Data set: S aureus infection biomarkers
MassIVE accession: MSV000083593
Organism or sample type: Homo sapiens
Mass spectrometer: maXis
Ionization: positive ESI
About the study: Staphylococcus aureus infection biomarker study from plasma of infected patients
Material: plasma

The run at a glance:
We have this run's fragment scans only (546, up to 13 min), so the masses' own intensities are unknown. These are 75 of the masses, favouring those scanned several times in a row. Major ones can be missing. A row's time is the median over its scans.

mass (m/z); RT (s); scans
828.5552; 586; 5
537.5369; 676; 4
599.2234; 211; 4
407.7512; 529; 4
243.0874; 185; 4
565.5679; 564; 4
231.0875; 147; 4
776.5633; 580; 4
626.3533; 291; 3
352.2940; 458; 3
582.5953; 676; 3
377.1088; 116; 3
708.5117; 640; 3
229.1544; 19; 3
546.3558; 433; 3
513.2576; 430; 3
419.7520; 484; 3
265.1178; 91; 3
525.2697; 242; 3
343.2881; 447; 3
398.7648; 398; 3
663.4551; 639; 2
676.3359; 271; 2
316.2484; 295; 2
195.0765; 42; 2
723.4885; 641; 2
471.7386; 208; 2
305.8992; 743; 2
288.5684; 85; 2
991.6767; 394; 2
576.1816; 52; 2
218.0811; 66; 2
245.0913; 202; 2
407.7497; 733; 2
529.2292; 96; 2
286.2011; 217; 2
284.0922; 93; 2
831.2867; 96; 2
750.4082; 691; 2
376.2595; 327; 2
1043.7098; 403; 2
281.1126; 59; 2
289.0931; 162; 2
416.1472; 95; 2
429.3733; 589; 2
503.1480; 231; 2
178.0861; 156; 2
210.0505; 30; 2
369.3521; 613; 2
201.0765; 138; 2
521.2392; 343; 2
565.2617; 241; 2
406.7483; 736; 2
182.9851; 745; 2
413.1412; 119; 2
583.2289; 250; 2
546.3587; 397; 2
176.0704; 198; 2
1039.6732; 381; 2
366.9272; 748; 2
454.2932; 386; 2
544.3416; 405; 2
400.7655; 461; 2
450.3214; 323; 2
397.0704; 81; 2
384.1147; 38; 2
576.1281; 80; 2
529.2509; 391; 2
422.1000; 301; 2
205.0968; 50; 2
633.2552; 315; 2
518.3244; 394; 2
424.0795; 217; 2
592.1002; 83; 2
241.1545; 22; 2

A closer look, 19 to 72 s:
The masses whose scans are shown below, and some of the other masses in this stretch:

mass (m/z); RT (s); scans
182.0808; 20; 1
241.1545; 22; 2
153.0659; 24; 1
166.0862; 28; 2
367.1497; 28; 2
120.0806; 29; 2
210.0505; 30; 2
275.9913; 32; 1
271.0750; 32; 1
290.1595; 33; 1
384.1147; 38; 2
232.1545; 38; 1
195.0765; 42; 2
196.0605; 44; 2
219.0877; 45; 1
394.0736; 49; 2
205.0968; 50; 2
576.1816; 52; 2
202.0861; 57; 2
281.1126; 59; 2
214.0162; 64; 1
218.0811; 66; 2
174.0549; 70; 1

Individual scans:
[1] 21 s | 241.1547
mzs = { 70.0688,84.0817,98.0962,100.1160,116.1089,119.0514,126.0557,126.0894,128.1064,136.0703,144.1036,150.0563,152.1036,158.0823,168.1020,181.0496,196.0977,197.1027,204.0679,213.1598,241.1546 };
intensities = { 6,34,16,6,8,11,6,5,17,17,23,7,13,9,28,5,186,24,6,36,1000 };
Ion formula C12H21N2O3+; adduct and structure open. (p = 0.95)

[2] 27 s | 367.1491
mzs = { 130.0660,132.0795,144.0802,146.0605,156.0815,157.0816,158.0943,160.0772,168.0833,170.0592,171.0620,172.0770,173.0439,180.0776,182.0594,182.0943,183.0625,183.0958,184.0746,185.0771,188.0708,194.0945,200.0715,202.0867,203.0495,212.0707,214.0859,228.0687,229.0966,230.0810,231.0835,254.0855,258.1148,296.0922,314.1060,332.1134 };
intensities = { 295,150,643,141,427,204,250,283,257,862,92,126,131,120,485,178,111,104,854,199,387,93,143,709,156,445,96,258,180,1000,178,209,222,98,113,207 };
Losses from the precursor: H2O + NH3 to 332.1134. Small ions: 156.0815 C11H10N+, 144.0802 C10H10N+, 130.0660 C9H8N+. Often a marker: 130.0660 (indole methylene); isomers are possible. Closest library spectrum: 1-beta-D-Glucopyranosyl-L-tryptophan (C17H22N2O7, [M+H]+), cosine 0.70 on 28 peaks; too weak to name it.

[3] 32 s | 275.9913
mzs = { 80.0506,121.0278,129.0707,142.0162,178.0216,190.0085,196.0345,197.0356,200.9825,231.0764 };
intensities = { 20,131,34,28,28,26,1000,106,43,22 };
Losses from the precursor: SO3 to 196.0345. Candidate ion formulas, none certain: C7H6N3O7S+ 0.33.

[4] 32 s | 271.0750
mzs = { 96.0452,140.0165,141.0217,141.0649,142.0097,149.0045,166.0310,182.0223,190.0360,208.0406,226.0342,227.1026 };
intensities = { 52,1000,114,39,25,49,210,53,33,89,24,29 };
Likely 3-(Cystein-S-yl)paracetamol, CC(=O)Nc1ccc(O)c(SCC(N)C(=O)O)c1 (C11H14N2O4S, [M+H]+). (p = 0.75). Likely class: Carboxylic acids and derivatives.
Possible structures for C11H14N2O4S [M+H]+ (probability):
  3-(Cystein-S-yl)paracetamol, CC(=O)Nc1ccc(O)c(SCC(N)C(=O)O)c1 (75%)
  none of these (25%)

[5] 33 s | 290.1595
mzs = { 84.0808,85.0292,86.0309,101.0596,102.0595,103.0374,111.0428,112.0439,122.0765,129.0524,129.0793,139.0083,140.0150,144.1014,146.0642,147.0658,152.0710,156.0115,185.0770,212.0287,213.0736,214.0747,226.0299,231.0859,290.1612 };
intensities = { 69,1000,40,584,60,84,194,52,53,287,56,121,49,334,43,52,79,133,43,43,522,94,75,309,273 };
Level 3: CAR 6:1;O2 | C13H23NO6 | [M+H]+. The places of the oxygens and of any double bond are not determined.

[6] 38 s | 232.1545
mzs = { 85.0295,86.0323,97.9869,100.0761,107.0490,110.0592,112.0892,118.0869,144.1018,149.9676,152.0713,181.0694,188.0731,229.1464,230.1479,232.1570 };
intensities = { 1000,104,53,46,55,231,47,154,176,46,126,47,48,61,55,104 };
Ion formula C11H22NO4+; adduct and structure open. (p = 1.00) Likely class: Fatty Acyls.

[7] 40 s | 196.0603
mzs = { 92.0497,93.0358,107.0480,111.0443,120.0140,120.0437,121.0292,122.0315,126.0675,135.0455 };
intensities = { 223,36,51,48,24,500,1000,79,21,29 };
C9H10NO4+; most likely C9H9NO4 as [M+H]+. No structure assigned. (p = 0.99). Likely class: Benzene and substituted derivatives.
Possible structures for C9H9NO4 [M+H]+ (probability):
  Salicyluric acid, O=C(O)CNC(=O)c1ccccc1O (9%)
  4-Hydroxyhippuric acid, O=C(O)CNC(=O)c1ccc(O)cc1 (5%)
  m-Hydroxyhippuric acid, O=C(O)CNC(=O)c1cccc(O)c1 (4%)
  none of these (82%)

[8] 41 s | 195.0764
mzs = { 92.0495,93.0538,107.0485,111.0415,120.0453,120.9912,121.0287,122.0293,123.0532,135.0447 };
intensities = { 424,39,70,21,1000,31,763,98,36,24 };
Losses from the precursor: C2H5NO2 to 120.0453. Likely 4-Aminohippuric acid, Nc1ccc(C(=O)NCC(=O)O)cc1 (C9H10N2O3, [M+H]+). (p = 0.80). Likely class: Benzene and substituted derivatives.
Possible structures for C9H10N2O3 [M+H]+ (probability):
  4-Aminohippuric acid, Nc1ccc(C(=O)NCC(=O)O)cc1 (80%)
  none of these (20%)

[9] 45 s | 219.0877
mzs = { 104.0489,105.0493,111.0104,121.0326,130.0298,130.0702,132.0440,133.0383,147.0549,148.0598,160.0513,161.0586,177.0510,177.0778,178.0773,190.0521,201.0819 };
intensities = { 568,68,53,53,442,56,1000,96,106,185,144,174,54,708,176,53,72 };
Losses from the precursor: C2H2O to 177.0778. Tentatively N'-(4-oxo-3H-phthalazin-1-yl)acetohydrazide, CC(=O)NNc1n[nH]c(=O)c2ccccc12 (C10H10N4O2, [M+H]+). (p = 0.51). Likely class: Diazanaphthalenes.
Possible structures for C10H10N4O2 [M+H]+ (probability):
  N'-(4-oxo-3H-phthalazin-1-yl)acetohydrazide, CC(=O)NNc1n[nH]c(=O)c2ccccc12 (51%)
  none of these (49%)

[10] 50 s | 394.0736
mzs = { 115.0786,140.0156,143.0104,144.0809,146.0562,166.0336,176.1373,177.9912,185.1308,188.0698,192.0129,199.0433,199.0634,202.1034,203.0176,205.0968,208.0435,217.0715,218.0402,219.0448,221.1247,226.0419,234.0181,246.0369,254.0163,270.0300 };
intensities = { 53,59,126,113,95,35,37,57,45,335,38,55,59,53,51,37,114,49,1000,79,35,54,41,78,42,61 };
Losses from the precursor: C6H8O6 to 218.0402. Small ions: 144.0809 C10H10N+.

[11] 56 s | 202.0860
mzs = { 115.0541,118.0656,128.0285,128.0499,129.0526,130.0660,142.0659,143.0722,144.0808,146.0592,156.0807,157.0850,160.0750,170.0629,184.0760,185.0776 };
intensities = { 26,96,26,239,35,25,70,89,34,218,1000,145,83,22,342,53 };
Level 3: related to the [M+H]+ ion of 1-Methylindole-3-carboxylic acid, Cn1cc(C(=O)O)c2ccccc21, with +C2H2 (+26.0157 Da). (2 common, 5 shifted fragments) That gives C12H11NO2 ([M+H]+). The formula is firmer than the structure.

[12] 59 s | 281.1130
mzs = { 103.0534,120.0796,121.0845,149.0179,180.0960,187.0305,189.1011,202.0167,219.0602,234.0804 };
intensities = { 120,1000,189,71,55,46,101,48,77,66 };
Likely Asp-Phe, NC(CC(=O)O)C(=O)NC(Cc1ccccc1)C(=O)O or a close isomer (C13H16N2O5, [M+H]+). (p = 0.89) Likely class: Carboxylic acids and derivatives. This scan alone may not settle the call.

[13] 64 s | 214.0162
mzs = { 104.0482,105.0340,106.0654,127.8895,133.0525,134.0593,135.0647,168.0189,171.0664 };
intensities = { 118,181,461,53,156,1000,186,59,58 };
C8H8NO4S+; most likely C8H7NO4S as [M+H]+. No structure assigned. (p = 0.96)

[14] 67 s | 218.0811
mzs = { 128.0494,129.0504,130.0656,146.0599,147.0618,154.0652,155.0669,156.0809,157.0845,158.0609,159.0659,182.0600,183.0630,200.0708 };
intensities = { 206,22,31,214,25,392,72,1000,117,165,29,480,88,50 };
Losses from the precursor: 2 H2O to 182.0600, C2H4O2 to 158.0609, CH2O2 + H2O to 154.0652. Tentatively 3-hydroxy-3-quinolin-2-ylpropanoic acid, O=C(O)CC(O)c1ccc2ccccc2n1 (C12H11NO3, [M+H]+). (p = 0.68).
Possible structures for C12H11NO3 [M+H]+ (probability):
  3-hydroxy-3-quinolin-2-ylpropanoic acid, O=C(O)CC(O)c1ccc2ccccc2n1 (68%)
  none of these (32%)

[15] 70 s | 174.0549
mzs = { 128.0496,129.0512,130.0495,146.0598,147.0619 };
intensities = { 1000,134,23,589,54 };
Ion formula C10H8NO2+; adduct and structure open. (p = 1.00) Likely class: Indoles and derivatives.

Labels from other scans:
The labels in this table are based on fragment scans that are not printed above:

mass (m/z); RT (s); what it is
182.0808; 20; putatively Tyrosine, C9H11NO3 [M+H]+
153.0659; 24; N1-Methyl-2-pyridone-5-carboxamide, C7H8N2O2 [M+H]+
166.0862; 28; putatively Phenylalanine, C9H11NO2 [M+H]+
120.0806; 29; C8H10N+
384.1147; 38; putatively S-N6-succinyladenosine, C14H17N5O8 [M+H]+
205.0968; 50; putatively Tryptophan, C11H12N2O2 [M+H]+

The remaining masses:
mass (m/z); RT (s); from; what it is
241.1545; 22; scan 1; C12H21N2O3+
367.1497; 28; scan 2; unknown
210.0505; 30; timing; probably [M+2Na-H]+ of the molecule that gives 166.0862 (putatively Phenylalanine)
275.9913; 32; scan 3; unknown
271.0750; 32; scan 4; likely 3-(Cystein-S-yl)paracetamol, C11H14N2O4S [M+H]+
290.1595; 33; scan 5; CAR 6:1;O2, C13H23NO6 [M+H]+
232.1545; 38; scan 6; C11H22NO4+
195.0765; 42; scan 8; likely 4-Aminohippuric acid, C9H10N2O3 [M+H]+
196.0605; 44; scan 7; probably C9H9NO4 [M+H]+
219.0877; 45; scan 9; tentatively N'-(4-oxo-3H-phthalazin-1-yl)acetohydrazide, C10H10N4O2 [M+H]+
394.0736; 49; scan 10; unknown
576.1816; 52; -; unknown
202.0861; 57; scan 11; probably C12H11NO2 [M+H]+
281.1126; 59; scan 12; likely Asp-Phe or an isomer, C13H16N2O5 [M+H]+
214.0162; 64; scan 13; probably C8H7NO4S [M+H]+
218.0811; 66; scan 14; tentatively 3-hydroxy-3-quinolin-2-ylpropanoic acid, C12H11NO3 [M+H]+
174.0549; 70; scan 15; C10H8NO2+

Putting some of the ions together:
- At 28 s, 2 masses probably come from one molecule, putatively Phenylalanine (C9H11NO2): 166.0862 [M+H]+ and 210.0505 [M+2Na-H]+.